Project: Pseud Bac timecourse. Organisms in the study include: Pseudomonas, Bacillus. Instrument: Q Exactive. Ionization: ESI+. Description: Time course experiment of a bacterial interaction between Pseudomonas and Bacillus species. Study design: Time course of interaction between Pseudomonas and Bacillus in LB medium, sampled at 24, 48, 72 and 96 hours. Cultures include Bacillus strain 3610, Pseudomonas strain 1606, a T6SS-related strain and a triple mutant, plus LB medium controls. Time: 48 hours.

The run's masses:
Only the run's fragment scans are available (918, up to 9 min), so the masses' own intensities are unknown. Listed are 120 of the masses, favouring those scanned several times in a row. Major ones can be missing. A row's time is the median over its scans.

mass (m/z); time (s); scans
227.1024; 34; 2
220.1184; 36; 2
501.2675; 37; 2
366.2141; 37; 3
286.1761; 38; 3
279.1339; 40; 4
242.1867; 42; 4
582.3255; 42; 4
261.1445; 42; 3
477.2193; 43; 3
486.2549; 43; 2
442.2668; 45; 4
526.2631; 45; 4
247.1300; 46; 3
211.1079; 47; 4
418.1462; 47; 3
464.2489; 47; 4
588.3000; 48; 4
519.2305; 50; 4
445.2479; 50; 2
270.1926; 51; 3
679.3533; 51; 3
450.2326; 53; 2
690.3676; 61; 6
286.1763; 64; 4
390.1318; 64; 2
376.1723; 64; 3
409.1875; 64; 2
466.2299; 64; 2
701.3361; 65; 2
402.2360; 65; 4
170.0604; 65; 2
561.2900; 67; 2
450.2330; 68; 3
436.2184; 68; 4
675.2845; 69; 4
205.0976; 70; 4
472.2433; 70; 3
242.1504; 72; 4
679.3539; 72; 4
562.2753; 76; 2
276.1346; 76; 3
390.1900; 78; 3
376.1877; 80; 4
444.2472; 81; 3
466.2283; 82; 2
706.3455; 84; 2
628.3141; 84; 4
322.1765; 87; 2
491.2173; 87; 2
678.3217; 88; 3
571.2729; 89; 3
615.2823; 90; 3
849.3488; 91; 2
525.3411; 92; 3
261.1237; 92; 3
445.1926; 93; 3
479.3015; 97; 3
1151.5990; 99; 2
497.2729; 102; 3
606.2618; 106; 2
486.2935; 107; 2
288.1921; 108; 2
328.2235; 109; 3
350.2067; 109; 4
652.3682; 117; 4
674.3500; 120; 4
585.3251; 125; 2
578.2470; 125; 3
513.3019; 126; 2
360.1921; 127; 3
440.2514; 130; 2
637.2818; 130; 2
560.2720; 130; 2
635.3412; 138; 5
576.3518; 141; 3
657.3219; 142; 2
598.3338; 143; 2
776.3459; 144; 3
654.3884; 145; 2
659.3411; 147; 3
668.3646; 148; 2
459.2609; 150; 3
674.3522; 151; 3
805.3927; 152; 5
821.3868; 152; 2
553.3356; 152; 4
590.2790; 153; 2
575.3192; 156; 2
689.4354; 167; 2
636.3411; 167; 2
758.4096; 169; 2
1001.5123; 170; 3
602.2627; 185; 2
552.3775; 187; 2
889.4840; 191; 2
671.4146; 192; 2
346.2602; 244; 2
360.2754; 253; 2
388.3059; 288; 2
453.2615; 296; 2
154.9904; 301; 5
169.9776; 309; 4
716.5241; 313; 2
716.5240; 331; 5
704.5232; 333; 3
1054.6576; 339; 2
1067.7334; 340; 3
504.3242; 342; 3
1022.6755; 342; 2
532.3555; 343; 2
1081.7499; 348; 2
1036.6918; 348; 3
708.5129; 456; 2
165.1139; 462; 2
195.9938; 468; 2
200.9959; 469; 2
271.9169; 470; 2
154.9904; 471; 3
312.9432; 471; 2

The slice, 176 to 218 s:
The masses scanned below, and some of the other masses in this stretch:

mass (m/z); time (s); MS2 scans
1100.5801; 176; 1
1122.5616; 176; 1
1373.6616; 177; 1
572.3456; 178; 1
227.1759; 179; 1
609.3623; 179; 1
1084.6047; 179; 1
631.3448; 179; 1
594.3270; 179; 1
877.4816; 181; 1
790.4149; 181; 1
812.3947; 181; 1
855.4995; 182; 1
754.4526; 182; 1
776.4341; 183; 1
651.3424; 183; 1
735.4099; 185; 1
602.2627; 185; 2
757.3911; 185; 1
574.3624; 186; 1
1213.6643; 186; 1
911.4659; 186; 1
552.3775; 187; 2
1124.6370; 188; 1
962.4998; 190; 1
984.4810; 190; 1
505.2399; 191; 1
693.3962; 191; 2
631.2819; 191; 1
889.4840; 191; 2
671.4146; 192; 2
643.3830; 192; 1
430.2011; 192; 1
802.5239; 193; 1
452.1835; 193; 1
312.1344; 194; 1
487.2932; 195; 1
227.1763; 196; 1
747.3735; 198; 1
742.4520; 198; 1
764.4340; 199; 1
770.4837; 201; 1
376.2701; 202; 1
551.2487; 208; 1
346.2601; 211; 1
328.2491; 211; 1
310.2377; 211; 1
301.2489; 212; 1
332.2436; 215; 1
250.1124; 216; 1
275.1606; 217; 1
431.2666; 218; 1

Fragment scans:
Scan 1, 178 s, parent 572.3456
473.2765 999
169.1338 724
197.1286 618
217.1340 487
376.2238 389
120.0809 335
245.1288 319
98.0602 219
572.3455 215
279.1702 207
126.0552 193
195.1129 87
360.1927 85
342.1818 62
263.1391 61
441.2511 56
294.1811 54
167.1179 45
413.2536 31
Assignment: Tentatively CC(C)CC(NC(=O)C(Cc1ccccc1)NC(=O)C1CCCN1C(=O)C1CCCN1C(=O)C(N)C(C)C)C(=O)O or a related isomer (C30H45N5O6, [M+H]+). Estimated probability 0.57.
Assigned peaks:
  m/z 98.0602 C5H8NO+
  m/z 120.0809 C8H10N+
  m/z 126.0552 C6H8NO2+
  m/z 167.1179 C9H15N2O+
  m/z 169.1338 C9H17N2O+
  m/z 195.1129 C10H15N2O2+
  m/z 197.1286 C10H17N2O2+
  m/z 217.1340 C13H17N2O+
  m/z 245.1288 C14H17N2O2+
  m/z 263.1391 C14H19N2O3+
  m/z 279.1702 C15H23N2O3+
  m/z 294.1811 C15H24N3O3+
  m/z 342.1818 C19H24N3O3+
  m/z 360.1927 C19H26N3O4+
  m/z 376.2238 C20H30N3O4+ (C10H16N2O2 lost)
  m/z 441.2511 C24H33N4O4+ (C6H13NO2 lost)
  m/z 473.2765 C25H37N4O5+ (C5H9NO lost)
  m/z 572.3455 C30H46N5O6+ (precursor)

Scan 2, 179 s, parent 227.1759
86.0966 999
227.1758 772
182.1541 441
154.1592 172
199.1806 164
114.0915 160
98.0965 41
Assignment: Tentatively Cyclo(L-leucyl-leucyl), CC(C)CC1NC(=O)C(CC(C)C)NC1=O or a related isomer (C12H22N2O2, [M+H]+). Estimated probability 0.51.
Assigned peaks:
  m/z 86.0966 C5H12N+ (C7H11NO2 lost)
  m/z 98.0965 C6H12N+ (C6H11NO2 lost)
  m/z 114.0915 C6H12NO+ (C6H11NO lost)
  m/z 154.1592 C10H20N+ (C2H3NO2 lost)
  m/z 182.1541 C11H20NO+ (CH3NO lost)
  m/z 199.1806 C11H23N2O+ (CO lost)
  m/z 227.1758 C12H23N2O2+ (precursor)

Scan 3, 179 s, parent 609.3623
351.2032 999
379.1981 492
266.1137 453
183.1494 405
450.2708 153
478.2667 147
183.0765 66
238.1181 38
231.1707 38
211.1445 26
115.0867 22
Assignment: Likely formula C29H48N6O8 ([M+H]+, ion C29H49N6O8+). Estimated probability 0.86.
Assigned peaks:
  m/z 183.0765 C8H11N2O3+
  m/z 183.1494 C10H19N2O+
  m/z 266.1137 C12H16N3O4+
  m/z 379.1981 C18H27N4O5+
  m/z 450.2708 C22H36N5O5+ (C7H13NO3 lost)
  m/z 478.2667 C23H36N5O6+ (C6H13NO2 lost)

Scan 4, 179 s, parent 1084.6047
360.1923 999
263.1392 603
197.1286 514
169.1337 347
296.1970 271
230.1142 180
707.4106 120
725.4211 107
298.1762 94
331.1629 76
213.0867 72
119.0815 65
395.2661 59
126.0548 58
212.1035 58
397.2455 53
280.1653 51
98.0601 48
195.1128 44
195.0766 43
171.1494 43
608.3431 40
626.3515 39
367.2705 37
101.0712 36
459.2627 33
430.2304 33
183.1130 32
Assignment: Tentatively CC(C)C(NC(=O)C(NC(=O)C1CCCN1C(=O)C(NC(=O)C(CCC(N)=O)NC(=O)C(N)C(C)O)C(C)O)C(C)C)C(=O)NC(C(=O)N1CCCC1C(=O)N1CCCC1C(=O)NC(Cc1ccccc1)C(=O)O)C(C)C or a related isomer (C52H81N11O14, [M+H]+). Estimated probability 0.51. Likely class: Carboxylic acids and derivatives.
Assigned peaks:
  m/z 98.0601 C5H8NO+
  m/z 119.0815 C4H11N2O2+
  m/z 126.0548 C6H8NO2+
  m/z 169.1337 C9H17N2O+
  m/z 171.1494 C9H19N2O+
  m/z 195.0766 C9H11N2O3+
  m/z 195.1128 C10H15N2O2+
  m/z 197.1286 C10H17N2O2+
  m/z 212.1035 C9H14N3O3+
  m/z 213.0867 C9H13N2O4+
  m/z 263.1392 C14H19N2O3+
  m/z 280.1653 C14H22N3O3+
  m/z 296.1970 C15H26N3O3+
  m/z 298.1762 C14H24N3O4+
Possible structures for C52H81N11O14 [M+H]+ (probability):
  CC(C)C(NC(=O)C(NC(=O)C1CCCN1C(=O)C(NC(=O)C(CCC(N)=O)NC(=O)C(N)C(C)O)C(C)O)C(C)C)C(=O)NC(C(=O)N1CCCC1C(=O)N1CCCC1C(=O)NC(Cc1ccccc1)C(=O)O)C(C)C (0.35)
  other (0.65)

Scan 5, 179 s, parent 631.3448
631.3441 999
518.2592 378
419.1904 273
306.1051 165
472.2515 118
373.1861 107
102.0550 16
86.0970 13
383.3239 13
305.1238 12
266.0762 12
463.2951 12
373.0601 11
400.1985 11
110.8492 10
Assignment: Comes out with scan 3, and the two masses fit one molecule, C29H48N6O8, as [M+H]+ there and [M+Na]+ here. That would make the ion C29H48N6NaO8+.
Assigned peaks:
  m/z 102.0550 C4H8NO2+
  m/z 631.3441 C29H48N6NaO8+ (precursor)

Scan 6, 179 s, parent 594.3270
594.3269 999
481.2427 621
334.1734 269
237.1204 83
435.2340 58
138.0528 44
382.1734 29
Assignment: Appears at about the same time as scan 1, and the two masses fit one molecule, C30H45N5O6, as [M+H]+ there and [M+Na]+ here. Tentatively CC(C)CC(NC(=O)C(Cc1ccccc1)NC(=O)C1CCCN1C(=O)C1CCCN1C(=O)C(N)C(C)C)C(=O)O or a related isomer (C30H45N5O6, [M+Na]+). Estimated probability 0.52.
Assigned peaks:
  m/z 138.0528 C5H9NNaO2+
  m/z 481.2427 C24H34N4NaO5+ (C6H11NO lost)
  m/z 594.3269 C30H45N5NaO6+ (precursor)
Possible structures for C30H45N5O6 [M+Na]+ (probability):
  CC(C)CC(NC(=O)C(Cc1ccccc1)NC(=O)C1CCCN1C(=O)C1CCCN1C(=O)C(N)C(C)C)C(=O)O (0.37)
  CCC(C)C(NC(=O)C(Cc1ccccc1)NC(=O)C1CCCN1C(=O)C1CCCN1C(=O)C(N)C(C)C)C(=O)O (in silico) (0.07)
  other (0.56)

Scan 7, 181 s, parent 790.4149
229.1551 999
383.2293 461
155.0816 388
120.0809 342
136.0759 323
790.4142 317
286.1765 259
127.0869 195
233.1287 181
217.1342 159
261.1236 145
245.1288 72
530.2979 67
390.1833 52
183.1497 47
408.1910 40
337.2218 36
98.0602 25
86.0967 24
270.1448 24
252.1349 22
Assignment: [M+H]+ of C41H55N7O9; probably CCC(C)C(NC(=O)C1CCCN1C(=O)CNC(=O)C1CCCN1C(=O)C(Cc1ccccc1)NC(=O)C1CCCN1C(=O)C(N)Cc1ccc(O)cc1)C(=O)O or a near isomer. Estimated probability 0.76.
Assigned peaks:
  m/z 120.0809 C8H10N+
  m/z 127.0869 C6H11N2O+
  m/z 136.0759 C8H10NO+
  m/z 155.0816 C7H11N2O2+
  m/z 183.1497 C10H19N2O+
  m/z 217.1342 C13H17N2O+
  m/z 229.1551 C11H21N2O3+
  m/z 233.1287 C13H17N2O2+
  m/z 245.1288 C14H17N2O2+
  m/z 261.1236 C14H17N2O3+
  m/z 286.1765 C13H24N3O4+
  m/z 530.2979 C27H40N5O6+
  m/z 790.4142 C41H56N7O9+ (precursor)

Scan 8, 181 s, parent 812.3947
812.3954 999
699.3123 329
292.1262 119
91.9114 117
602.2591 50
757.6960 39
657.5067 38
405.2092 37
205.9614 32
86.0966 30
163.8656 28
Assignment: Comes out with scan 7, and the two masses fit one molecule, C41H55N7O9, as [M+H]+ there and [M+Na]+ here. Tentatively CCC(C)C(NC(=O)C1CCCN1C(=O)CNC(=O)C1CCCN1C(=O)C(Cc1ccccc1)NC(=O)C1CCCN1C(=O)C(N)Cc1ccc(O)cc1)C(=O)O or a related isomer (C41H55N7O9, [M+Na]+). This scan alone may not settle the call. Estimated probability 0.54.
Assigned peaks:
  m/z 86.0966 C5H12N+
  m/z 812.3954 C41H55N7NaO9+ (precursor)

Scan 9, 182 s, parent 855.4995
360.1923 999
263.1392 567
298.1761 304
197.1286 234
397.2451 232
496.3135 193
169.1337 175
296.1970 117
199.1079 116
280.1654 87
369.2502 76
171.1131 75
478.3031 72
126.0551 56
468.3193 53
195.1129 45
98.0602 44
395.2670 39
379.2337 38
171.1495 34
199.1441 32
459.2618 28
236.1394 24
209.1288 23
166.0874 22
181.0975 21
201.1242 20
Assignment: Tentatively CC(C)C(NC(=O)C(NC(=O)C1CCCN1C(=O)C(N)C(C)O)C(C)C)C(=O)NC(C(=O)N1CCCC1C(=O)N1CCCC1C(=O)NC(Cc1ccccc1)C(=O)O)C(C)C or a related isomer (C43H66N8O10, [M+H]+). Estimated probability 0.64. Likely class: Polypeptides.
Assigned peaks:
  m/z 98.0602 C5H8NO+
  m/z 126.0551 C6H8NO2+
  m/z 169.1337 C9H17N2O+
  m/z 171.1131 C8H15N2O2+
  m/z 195.1129 C10H15N2O2+
  m/z 197.1286 C10H17N2O2+
  m/z 199.1079 C9H15N2O3+
  m/z 263.1392 C14H19N2O3+
  m/z 280.1654 C14H22N3O3+
  m/z 296.1970 C15H26N3O3+
  m/z 298.1761 C14H24N3O4+
  m/z 468.3193 C23H42N5O5+

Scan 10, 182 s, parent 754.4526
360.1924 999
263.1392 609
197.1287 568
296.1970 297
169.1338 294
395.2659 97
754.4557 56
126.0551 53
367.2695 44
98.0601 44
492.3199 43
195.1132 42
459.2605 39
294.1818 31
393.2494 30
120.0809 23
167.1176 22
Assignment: Ion formula probably C39H60N7O8+. Estimated probability 0.69.
Assigned peaks:
  m/z 98.0601 C5H8NO+
  m/z 126.0551 C6H8NO2+
  m/z 169.1338 C9H17N2O+
  m/z 195.1132 C10H15N2O2+
  m/z 197.1287 C10H17N2O2+
  m/z 263.1392 C14H19N2O3+
  m/z 296.1970 C15H26N3O3+
  m/z 754.4557 C39H60N7O8+ (precursor)
Possible structures for C39H59N7O8 [M+H]+ (probability):
  CC(C)C(NC(=O)C1CCCN1)C(=O)NC(C(=O)NC(C(=O)N1CCCC1C(=O)N1CCCC1C(=O)NC(Cc1ccccc1)C(=O)O)C(C)C)C(C)C (in silico) (0.07)
  CC(C)C(N)C(=O)N1CCCC1C(=O)NC(C(=O)NC(C(=O)N1CCCC1C(=O)N1CCCC1C(=O)NC(Cc1ccccc1)C(=O)O)C(C)C)C(C)C (in silico) (0.03)
  other (0.90)

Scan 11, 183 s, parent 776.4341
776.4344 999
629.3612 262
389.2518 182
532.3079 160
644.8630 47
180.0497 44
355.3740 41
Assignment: Likely formula C39H59N7O8 ([M+Na]+, ion C39H59N7NaO8+). This scan alone may not settle the call. Estimated probability 0.73.
Possible structures for C39H59N7O8 [M+Na]+ (probability):
  CC(C)C(N)C(=O)N1CCCC1C(=O)NC(C(=O)NC(C(=O)N1CCCC1C(=O)N1CCCC1C(=O)NC(Cc1ccccc1)C(=O)O)C(C)C)C(C)C (in silico) (0.10)
  other (0.90)

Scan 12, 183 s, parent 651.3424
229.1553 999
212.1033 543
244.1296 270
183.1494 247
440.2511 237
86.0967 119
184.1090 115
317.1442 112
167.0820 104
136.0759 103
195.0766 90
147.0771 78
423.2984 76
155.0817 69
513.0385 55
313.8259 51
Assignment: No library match. Formula: undetermined. Fragments with one fitting formula: 167.0820 C8H11N2O2+, 155.0817 C7H11N2O2+, 147.0771 C5H11N2O3+, 136.0759 C8H10NO+, 86.0967 C5H12N+.

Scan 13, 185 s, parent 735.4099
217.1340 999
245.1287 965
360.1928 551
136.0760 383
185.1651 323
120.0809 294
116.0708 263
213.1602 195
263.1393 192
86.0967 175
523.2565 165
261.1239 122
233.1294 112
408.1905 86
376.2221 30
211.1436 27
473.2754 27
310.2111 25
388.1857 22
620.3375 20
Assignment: Tentatively CC(C)CC(N)C(=O)NC(C(=O)NC(Cc1ccc(O)cc1)C(=O)N1CCCC1C(=O)NC(Cc1ccccc1)C(=O)N1CCCC1C(=O)O)C(C)C or a related isomer (C39H54N6O8, [M+H]+). Estimated probability 0.51.
Assigned peaks:
  m/z 86.0967 C5H12N+
  m/z 116.0708 C5H10NO2+
  m/z 120.0809 C8H10N+
  m/z 136.0760 C8H10NO+
  m/z 185.1651 C10H21N2O+
  m/z 213.1602 C11H21N2O2+
  m/z 217.1340 C13H17N2O+
  m/z 233.1294 C13H17N2O2+
  m/z 245.1287 C14H17N2O2+
  m/z 261.1239 C14H17N2O3+
  m/z 263.1393 C14H19N2O3+
  m/z 360.1928 C19H26N3O4+
  m/z 523.2565 C28H35N4O6+

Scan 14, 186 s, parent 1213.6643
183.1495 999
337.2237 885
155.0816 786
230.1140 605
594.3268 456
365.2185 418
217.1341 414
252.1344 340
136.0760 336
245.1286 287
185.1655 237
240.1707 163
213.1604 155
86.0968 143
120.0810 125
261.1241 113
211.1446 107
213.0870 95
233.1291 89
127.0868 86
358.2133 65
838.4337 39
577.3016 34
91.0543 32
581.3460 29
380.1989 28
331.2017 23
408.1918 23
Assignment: Tentatively CCC(C)C(NC(=O)C1CCCN1C(=O)CNC(=O)C1CCCN1C(=O)C(Cc1ccccc1)NC(=O)C1CCCN1C(=O)C(Cc1ccc(O)cc1)NC(=O)C(NC(=O)C(N)CC(C)C)C(C)C)C(=O)N1CCCC1C(=O)NC(CC(N)=O)C(=O)O or a related isomer (C61H88N12O14, [M+H]+). Estimated probability 0.52.
Assigned peaks:
  m/z 86.0968 C5H12N+
  m/z 120.0810 C8H10N+
  m/z 127.0868 C6H11N2O+
  m/z 136.0760 C8H10NO+
  m/z 155.0816 C7H11N2O2+
  m/z 183.1495 C10H19N2O+
  m/z 185.1655 C10H21N2O+
  m/z 211.1446 C11H19N2O2+
  m/z 213.0870 C9H13N2O4+
  m/z 213.1604 C11H21N2O2+
  m/z 217.1341 C13H17N2O+
  m/z 230.1140 C9H16N3O4+
  m/z 233.1291 C13H17N2O2+
  m/z 240.1707 C12H22N3O2+
  m/z 245.1286 C14H17N2O2+
  m/z 252.1344 C12H18N3O3+
  m/z 261.1241 C14H17N2O3+
  m/z 358.2133 C20H28N3O3+
Possible structures for C61H88N12O14 [M+H]+ (probability):
  CCC(C)C(NC(=O)C1CCCN1C(=O)CNC(=O)C1CCCN1C(=O)C(Cc1ccccc1)NC(=O)C1CCCN1C(=O)C(Cc1ccc(O)cc1)NC(=O)C(NC(=O)C(N)CC(C)C)C(C)C)C(=O)N1CCCC1C(=O)NC(CC(N)=O)C(=O)O (0.29)
  other (0.71)

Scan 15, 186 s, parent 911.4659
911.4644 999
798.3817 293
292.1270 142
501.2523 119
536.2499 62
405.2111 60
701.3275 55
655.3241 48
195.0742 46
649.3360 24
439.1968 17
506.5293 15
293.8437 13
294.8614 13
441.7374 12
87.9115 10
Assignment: Tentatively CCC(C)C(NC(=O)C1CCCN1C(=O)CNC(=O)C1CCCN1C(=O)C(Cc1ccccc1)NC(=O)C1CCCN1C(=O)C(Cc1ccc(O)cc1)NC(=O)C(N)C(C)C)C(=O)O or a related isomer (C46H64N8O10, [M+Na]+). Estimated probability 0.57. Likely class: Carboxylic acids and derivatives.
Assigned peaks:
  m/z 292.1270 C12H19N3NaO4+
  m/z 911.4644 C46H64N8NaO10+ (precursor)

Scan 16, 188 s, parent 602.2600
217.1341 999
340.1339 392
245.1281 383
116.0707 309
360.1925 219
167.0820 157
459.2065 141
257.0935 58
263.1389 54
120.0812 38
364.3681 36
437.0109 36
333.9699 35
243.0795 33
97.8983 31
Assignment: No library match. Formula: undetermined. Fragments with one fitting formula: 167.0820 C8H11N2O2+, 116.0707 C5H10NO2+.

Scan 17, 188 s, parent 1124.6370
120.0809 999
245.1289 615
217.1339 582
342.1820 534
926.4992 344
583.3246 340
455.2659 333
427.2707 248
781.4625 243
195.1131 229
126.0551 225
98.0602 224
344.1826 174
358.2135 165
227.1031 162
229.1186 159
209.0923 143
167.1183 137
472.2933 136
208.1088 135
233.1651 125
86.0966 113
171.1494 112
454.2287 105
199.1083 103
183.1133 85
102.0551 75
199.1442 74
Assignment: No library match. Formula: undetermined. Fragments with one fitting formula: 171.1494 C9H19N2O+, 167.1183 C9H15N2O+, 126.0551 C6H8NO2+, 120.0809 C8H10N+, 102.0551 C4H8NO2+, 98.0602 C5H8NO+, 86.0966 C5H12N+. Commonly read as 120.0809 (phenylalanine immonium), though other structures fit.

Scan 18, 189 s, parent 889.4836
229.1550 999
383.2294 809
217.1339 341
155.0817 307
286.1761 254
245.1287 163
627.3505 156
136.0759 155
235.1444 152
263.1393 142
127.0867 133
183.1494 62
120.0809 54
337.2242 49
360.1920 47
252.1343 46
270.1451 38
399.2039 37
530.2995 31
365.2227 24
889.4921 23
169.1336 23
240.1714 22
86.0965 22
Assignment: Tentatively CCC(C)C(NC(=O)C1CCCN1C(=O)CNC(=O)C1CCCN1C(=O)C(Cc1ccccc1)NC(=O)C1CCCN1C(=O)C(Cc1ccc(O)cc1)NC(=O)C(N)C(C)C)C(=O)O or a related isomer (C46H64N8O10, [M+H]+). Estimated probability 0.51. Likely class: Carboxylic acids and derivatives.
Assigned peaks:
  m/z 120.0809 C8H10N+
  m/z 127.0867 C6H11N2O+
  m/z 136.0759 C8H10NO+
  m/z 155.0817 C7H11N2O2+
  m/z 183.1494 C10H19N2O+
  m/z 217.1339 C13H17N2O+
  m/z 229.1550 C11H21N2O3+
  m/z 235.1444 C13H19N2O2+
  m/z 245.1287 C14H17N2O2+
  m/z 252.1343 C12H18N3O3+
  m/z 263.1393 C14H19N2O3+
  m/z 286.1761 C13H24N3O4+
  m/z 337.2242 C17H29N4O3+
  m/z 627.3505 C32H47N6O7+
  m/z 889.4921 C46H65N8O10+ (precursor)
Possible structures for C46H64N8O10 [M+H]+ (probability):
  CCC(C)C(NC(=O)C1CCCN1C(=O)CNC(=O)C1CCCN1C(=O)C(Cc1ccccc1)NC(=O)C1CCCN1C(=O)C(Cc1ccc(O)cc1)NC(=O)C(N)C(C)C)C(=O)O (0.37)
  CCC(C)C(NC(=O)C1CCCN1C(=O)CNC(=O)C1CCCN1C(=O)C(Cc1ccccc1)NC(=O)C1CCCN1C(=O)C(NC(=O)C(N)Cc1ccc(O)cc1)C(C)C)C(=O)O (in silico) (0.03)
  other (0.60)

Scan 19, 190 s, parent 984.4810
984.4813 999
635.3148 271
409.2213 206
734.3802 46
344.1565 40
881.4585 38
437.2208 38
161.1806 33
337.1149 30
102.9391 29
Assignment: Ion formula probably C48H67N9NaO12+. This scan alone may not settle the call. Estimated probability 0.72.
Assigned peaks:
  m/z 881.4585 C47H61N8O9+
  m/z 984.4813 C48H67N9NaO12+ (precursor)

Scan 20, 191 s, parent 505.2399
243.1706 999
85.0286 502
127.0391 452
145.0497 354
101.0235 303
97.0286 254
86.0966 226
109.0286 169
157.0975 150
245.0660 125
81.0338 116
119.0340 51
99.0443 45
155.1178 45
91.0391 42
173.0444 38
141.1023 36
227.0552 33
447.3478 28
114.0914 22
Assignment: Tentatively CC(C)CC1NC(=O)C(CC(C)C)N(OC2OC(COC(=O)CCC(=O)O)C(O)C(O)C2O)C1=O or a related isomer (C22H36N2O11, [M+H]+). Estimated probability 0.50. Likely class: Saccharolipids.
Assigned peaks:
  m/z 81.0338 C5H5O+
  m/z 85.0286 C4H5O2+
  m/z 86.0966 C5H12N+
  m/z 91.0391 C3H7O3+
  m/z 97.0286 C5H5O2+
  m/z 99.0443 C5H7O2+
  m/z 101.0235 C4H5O3+
  m/z 109.0286 C6H5O2+
  m/z 119.0340 C4H7O4+
  m/z 127.0391 C6H7O3+
  m/z 145.0497 C6H9O4+
  m/z 155.1178 C8H15N2O+
  m/z 157.0975 C7H13N2O2+
  m/z 243.1706 C12H23N2O3+
  m/z 245.0660 C10H13O7+
Possible structures for C22H36N2O11 [M+H]+ (probability):
  CC(C)CC1NC(=O)C(CC(C)C)N(OC2OC(COC(=O)CCC(=O)O)C(O)C(O)C2O)C1=O (0.21)
  other (0.79)

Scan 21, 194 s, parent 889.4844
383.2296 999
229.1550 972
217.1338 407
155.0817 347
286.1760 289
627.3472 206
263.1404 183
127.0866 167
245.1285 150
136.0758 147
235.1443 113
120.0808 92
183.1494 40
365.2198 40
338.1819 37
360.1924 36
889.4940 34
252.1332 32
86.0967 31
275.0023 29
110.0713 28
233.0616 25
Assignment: Tentatively CCC(C)C(NC(=O)C1CCCN1C(=O)CNC(=O)C1CCCN1C(=O)C(Cc1ccccc1)NC(=O)C1CCCN1C(=O)C(Cc1ccc(O)cc1)NC(=O)C(N)C(C)C)C(=O)O or a related isomer (C46H64N8O10, [M+H]+). Estimated probability 0.51. Likely class: Carboxylic acids and derivatives.
Assigned peaks:
  m/z 120.0808 C8H10N+
  m/z 127.0866 C6H11N2O+
  m/z 136.0758 C8H10NO+
  m/z 155.0817 C7H11N2O2+
  m/z 183.1494 C10H19N2O+
  m/z 217.1338 C13H17N2O+
  m/z 229.1550 C11H21N2O3+
  m/z 235.1443 C13H19N2O2+
  m/z 245.1285 C14H17N2O2+
  m/z 263.1404 C14H19N2O3+
  m/z 286.1760 C13H24N3O4+
Possible structures for C46H64N8O10 [M+H]+ (probability):
  CCC(C)C(NC(=O)C1CCCN1C(=O)CNC(=O)C1CCCN1C(=O)C(Cc1ccccc1)NC(=O)C1CCCN1C(=O)C(Cc1ccc(O)cc1)NC(=O)C(N)C(C)C)C(=O)O (0.37)
  CCC(C)C(NC(=O)C1CCCN1C(=O)CNC(=O)C1CCCN1C(=O)C(Cc1ccccc1)NC(=O)C1CCCN1C(=O)C(NC(=O)C(N)Cc1ccc(O)cc1)C(C)C)C(=O)O (in silico) (0.03)
  other (0.60)

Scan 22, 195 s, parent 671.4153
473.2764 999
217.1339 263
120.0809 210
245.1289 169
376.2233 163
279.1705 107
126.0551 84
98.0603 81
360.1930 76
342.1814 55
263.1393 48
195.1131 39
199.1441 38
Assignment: Tentatively CC(C)CC(NC(=O)C(Cc1ccccc1)NC(=O)C1CCCN1C(=O)C1CCCN1C(=O)C(NC(=O)C(N)C(C)C)C(C)C)C(=O)O or a related isomer (C35H54N6O7, [M+H]+). Estimated probability 0.56.
Assigned peaks:
  m/z 98.0603 C5H8NO+
  m/z 120.0809 C8H10N+
  m/z 126.0551 C6H8NO2+
  m/z 217.1339 C13H17N2O+
  m/z 245.1289 C14H17N2O2+
  m/z 263.1393 C14H19N2O3+
  m/z 279.1705 C15H23N2O3+
  m/z 342.1814 C19H24N3O3+
  m/z 360.1930 C19H26N3O4+
  m/z 376.2233 C20H30N3O4+
  m/z 473.2764 C25H37N4O5+ (C10H18N2O2 lost)

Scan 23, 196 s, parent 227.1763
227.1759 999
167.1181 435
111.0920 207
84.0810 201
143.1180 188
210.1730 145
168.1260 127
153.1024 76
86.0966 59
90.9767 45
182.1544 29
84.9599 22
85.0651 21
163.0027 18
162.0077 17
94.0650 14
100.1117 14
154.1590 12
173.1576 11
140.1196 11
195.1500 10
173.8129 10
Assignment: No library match. Ranked ion formulas (unconfirmed): C12H23N2O2+ 0.36. Fragments with one fitting formula: 167.1181 C9H15N2O+, 153.1024 C8H13N2O+, 143.1180 C7H15N2O+, 111.0920 C6H11N2+, 86.0966 C5H12N+, 84.0810 C5H10N+. Commonly read as 84.0810 (lysine or pipecolate immonium), though other structures fit.

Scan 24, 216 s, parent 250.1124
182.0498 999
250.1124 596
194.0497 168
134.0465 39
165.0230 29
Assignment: Tentatively N-(3-methylbut-2-enyl)-2-methylsulfanyl-7H-purin-6-amine, CSc1nc(NCC=C(C)C)c2[nH]cnc2n1 (C11H15N5S, [M+H]+). Estimated probability 0.61.
Assigned peaks:
  m/z 182.0498 C6H8N5S+ (C5H8 lost)
  m/z 194.0497 C7H8N5S+ (C4H8 lost)
  m/z 250.1124 C11H16N5S+ (precursor)
Possible structures for C11H15N5S [M+H]+ (probability):
  N-(3-methylbut-2-enyl)-2-methylsulfanyl-7H-purin-6-amine, CSc1nc(NCC=C(C)C)c2[nH]cnc2n1 (0.61)
  other (0.39)

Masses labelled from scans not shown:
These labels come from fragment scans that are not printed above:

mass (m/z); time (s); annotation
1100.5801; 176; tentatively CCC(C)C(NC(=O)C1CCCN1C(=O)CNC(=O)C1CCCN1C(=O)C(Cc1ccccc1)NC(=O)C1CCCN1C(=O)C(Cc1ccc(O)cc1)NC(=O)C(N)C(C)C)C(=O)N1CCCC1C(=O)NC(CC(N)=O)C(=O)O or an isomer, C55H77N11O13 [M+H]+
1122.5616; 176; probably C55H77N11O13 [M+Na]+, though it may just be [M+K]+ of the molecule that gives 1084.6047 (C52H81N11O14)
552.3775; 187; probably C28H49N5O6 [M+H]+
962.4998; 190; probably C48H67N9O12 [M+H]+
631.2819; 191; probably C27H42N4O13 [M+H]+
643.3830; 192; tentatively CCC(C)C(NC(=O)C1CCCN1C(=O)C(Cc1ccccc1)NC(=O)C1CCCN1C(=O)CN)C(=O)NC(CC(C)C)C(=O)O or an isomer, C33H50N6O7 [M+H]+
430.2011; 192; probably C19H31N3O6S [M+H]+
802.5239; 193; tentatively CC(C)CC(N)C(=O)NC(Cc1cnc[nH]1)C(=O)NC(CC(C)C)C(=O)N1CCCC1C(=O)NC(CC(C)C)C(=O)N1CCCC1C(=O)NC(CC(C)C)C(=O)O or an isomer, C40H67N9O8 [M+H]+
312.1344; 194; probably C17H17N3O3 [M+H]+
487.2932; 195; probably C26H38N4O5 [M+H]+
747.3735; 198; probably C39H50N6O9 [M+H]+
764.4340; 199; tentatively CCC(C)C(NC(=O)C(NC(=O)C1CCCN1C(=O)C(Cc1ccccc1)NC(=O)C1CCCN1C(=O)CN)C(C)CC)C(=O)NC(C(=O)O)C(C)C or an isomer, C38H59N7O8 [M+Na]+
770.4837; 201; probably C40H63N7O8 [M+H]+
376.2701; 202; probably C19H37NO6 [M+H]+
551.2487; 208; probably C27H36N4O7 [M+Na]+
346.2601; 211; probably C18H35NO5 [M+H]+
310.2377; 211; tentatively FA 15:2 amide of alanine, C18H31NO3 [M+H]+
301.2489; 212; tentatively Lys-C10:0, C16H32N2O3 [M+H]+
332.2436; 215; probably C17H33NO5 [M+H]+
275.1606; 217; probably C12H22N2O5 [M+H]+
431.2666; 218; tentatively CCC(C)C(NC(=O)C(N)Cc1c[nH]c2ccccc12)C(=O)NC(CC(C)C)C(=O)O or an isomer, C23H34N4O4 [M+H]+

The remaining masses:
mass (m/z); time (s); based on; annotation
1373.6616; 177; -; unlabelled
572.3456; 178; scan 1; tentatively CC(C)CC(NC(=O)C(Cc1ccccc1)NC(=O)C1CCCN1C(=O)C1CCCN1C(=O)C(N)C(C)C)C(=O)O or an isomer, C30H45N5O6 [M+H]+
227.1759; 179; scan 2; tentatively Cyclo(L-leucyl-leucyl) or an isomer, C12H22N2O2 [M+H]+
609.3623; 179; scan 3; probably C29H48N6O8 [M+H]+
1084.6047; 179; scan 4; tentatively CC(C)C(NC(=O)C(NC(=O)C1CCCN1C(=O)C(NC(=O)C(CCC(N)=O)NC(=O)C(N)C(C)O)C(C)O)C(C)C)C(=O)NC(C(=O)N1CCCC1C(=O)N1CCCC1C(=O)NC(Cc1ccccc1)C(=O)O)C(C)C or an isomer, C52H81N11O14 [M+H]+
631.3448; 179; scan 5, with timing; probably [M+Na]+ of the molecule that gives 609.3623 (C29H48N6O8)
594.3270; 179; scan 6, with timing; probably [M+Na]+ of the molecule that gives 572.3456 (C30H45N5O6)
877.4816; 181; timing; probably [M+Na]+ of the molecule that gives 855.4995 (C43H66N8O10)
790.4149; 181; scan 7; likely CCC(C)C(NC(=O)C1CCCN1C(=O)CNC(=O)C1CCCN1C(=O)C(Cc1ccccc1)NC(=O)C1CCCN1C(=O)C(N)Cc1ccc(O)cc1)C(=O)O or an isomer, C41H55N7O9 [M+H]+
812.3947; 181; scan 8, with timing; probably [M+Na]+ of the molecule that gives 790.4149 (C41H55N7O9)
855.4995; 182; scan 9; tentatively CC(C)C(NC(=O)C(NC(=O)C1CCCN1C(=O)C(N)C(C)O)C(C)C)C(=O)NC(C(=O)N1CCCC1C(=O)N1CCCC1C(=O)NC(Cc1ccccc1)C(=O)O)C(C)C or an isomer, C43H66N8O10 [M+H]+
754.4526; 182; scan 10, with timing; probably [M+H]+ of the molecule that gives 776.4341 (C39H59N7O8)
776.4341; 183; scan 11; probably C39H59N7O8 [M+Na]+
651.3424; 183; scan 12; unlabelled
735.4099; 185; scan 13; tentatively CC(C)CC(N)C(=O)NC(C(=O)NC(Cc1ccc(O)cc1)C(=O)N1CCCC1C(=O)NC(Cc1ccccc1)C(=O)N1CCCC1C(=O)O)C(C)C or an isomer, C39H54N6O8 [M+H]+
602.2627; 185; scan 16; unlabelled
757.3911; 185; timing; probably [M+Na]+ of the molecule that gives 735.4099 (C39H54N6O8)
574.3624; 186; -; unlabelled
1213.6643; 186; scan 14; tentatively CCC(C)C(NC(=O)C1CCCN1C(=O)CNC(=O)C1CCCN1C(=O)C(Cc1ccccc1)NC(=O)C1CCCN1C(=O)C(Cc1ccc(O)cc1)NC(=O)C(NC(=O)C(N)CC(C)C)C(C)C)C(=O)N1CCCC1C(=O)NC(CC(N)=O)C(=O)O or an isomer, C61H88N12O14 [M+H]+
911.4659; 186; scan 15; tentatively CCC(C)C(NC(=O)C1CCCN1C(=O)CNC(=O)C1CCCN1C(=O)C(Cc1ccccc1)NC(=O)C1CCCN1C(=O)C(Cc1ccc(O)cc1)NC(=O)C(N)C(C)C)C(=O)O or an isomer, C46H64N8O10 [M+Na]+
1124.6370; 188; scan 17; unlabelled
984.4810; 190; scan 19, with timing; probably [M+Na]+ of the molecule that gives 962.4998 (C48H67N9O12)
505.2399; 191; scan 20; tentatively CC(C)CC1NC(=O)C(CC(C)C)N(OC2OC(COC(=O)CCC(=O)O)C(O)C(O)C2O)C1=O or an isomer, C22H36N2O11 [M+H]+
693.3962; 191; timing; probably [M+Na]+ of the molecule that gives 671.4146 (C35H54N6O7)
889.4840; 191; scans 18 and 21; tentatively CCC(C)C(NC(=O)C1CCCN1C(=O)CNC(=O)C1CCCN1C(=O)C(Cc1ccccc1)NC(=O)C1CCCN1C(=O)C(Cc1ccc(O)cc1)NC(=O)C(N)C(C)C)C(=O)O or an isomer, C46H64N8O10 [M+H]+
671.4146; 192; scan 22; tentatively CC(C)CC(NC(=O)C(Cc1ccccc1)NC(=O)C1CCCN1C(=O)C1CCCN1C(=O)C(NC(=O)C(N)C(C)C)C(C)C)C(=O)O or an isomer, C35H54N6O7 [M+H]+
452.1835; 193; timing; probably [M+Na]+ of the molecule that gives 430.2011 (C19H31N3O6S)
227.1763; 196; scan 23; unlabelled
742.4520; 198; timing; probably [M+H]+ of the molecule that gives 764.4340 (C38H59N7O8)
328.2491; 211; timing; probably [M+H-H2O]+ of the molecule that gives 346.2601 (C18H35NO5)
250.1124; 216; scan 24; tentatively N-(3-methylbut-2-enyl)-2-methylsulfanyl-7H-purin-6-amine, C11H15N5S [M+H]+

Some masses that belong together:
- At 178 s, 2 masses probably come from one molecule, tentatively CC(C)CC(NC(=O)C(Cc1ccccc1)NC(=O)C1CCCN1C(=O)C1CCCN1C(=O)C(N)C(C)C)C(=O)O or an isomer (C30H45N5O6): 572.3456 [M+H]+ and 594.3270 [M+Na]+.
- At 179 s, 2 masses probably come from one molecule, C29H48N6O8: 609.3623 [M+H]+ and 631.3448 [M+Na]+.
- At 181 s, 2 masses probably come from one molecule, likely CCC(C)C(NC(=O)C1CCCN1C(=O)CNC(=O)C1CCCN1C(=O)C(Cc1ccccc1)NC(=O)C1CCCN1C(=O)C(N)Cc1ccc(O)cc1)C(=O)O or an isomer (C41H55N7O9): 790.4149 [M+H]+ and 812.3947 [M+Na]+.
- At 182 s, 2 masses probably come from one molecule, tentatively CC(C)C(NC(=O)C(NC(=O)C1CCCN1C(=O)C(N)C(C)O)C(C)C)C(=O)NC(C(=O)N1CCCC1C(=O)N1CCCC1C(=O)NC(Cc1ccccc1)C(=O)O)C(C)C or an isomer (C43H66N8O10): 855.4995 [M+H]+ and 877.4816 [M+Na]+.
- At 183 s, 2 masses probably come from one molecule, C39H59N7O8: 776.4341 [M+Na]+ and 754.4526 [M+H]+.
- At 185 s, 2 masses probably come from one molecule, tentatively CC(C)CC(N)C(=O)NC(C(=O)NC(Cc1ccc(O)cc1)C(=O)N1CCCC1C(=O)NC(Cc1ccccc1)C(=O)N1CCCC1C(=O)O)C(C)C or an isomer (C39H54N6O8): 735.4099 [M+H]+ and 757.3911 [M+Na]+.
- At 190 s, 2 masses probably come from one molecule, C48H67N9O12: 962.4998 [M+H]+ and 984.4810 [M+Na]+.
- At 192 s, 2 masses probably come from one molecule, tentatively CC(C)CC(NC(=O)C(Cc1ccccc1)NC(=O)C1CCCN1C(=O)C1CCCN1C(=O)C(NC(=O)C(N)C(C)C)C(C)C)C(=O)O or an isomer (C35H54N6O7): 671.4146 [M+H]+ and 693.3962 [M+Na]+.
- At 192 s, 2 masses probably come from one molecule, C19H31N3O6S: 430.2011 [M+H]+ and 452.1835 [M+Na]+.
- At 199 s, 2 masses probably come from one molecule, tentatively CCC(C)C(NC(=O)C(NC(=O)C1CCCN1C(=O)C(Cc1ccccc1)NC(=O)C1CCCN1C(=O)CN)C(C)CC)C(=O)NC(C(=O)O)C(C)C or an isomer (C38H59N7O8): 764.4340 [M+Na]+ and 742.4520 [M+H]+.
- At 211 s, 2 masses probably come from one molecule, C18H35NO5: 346.2601 [M+H]+ and 328.2491 [M+H-H2O]+.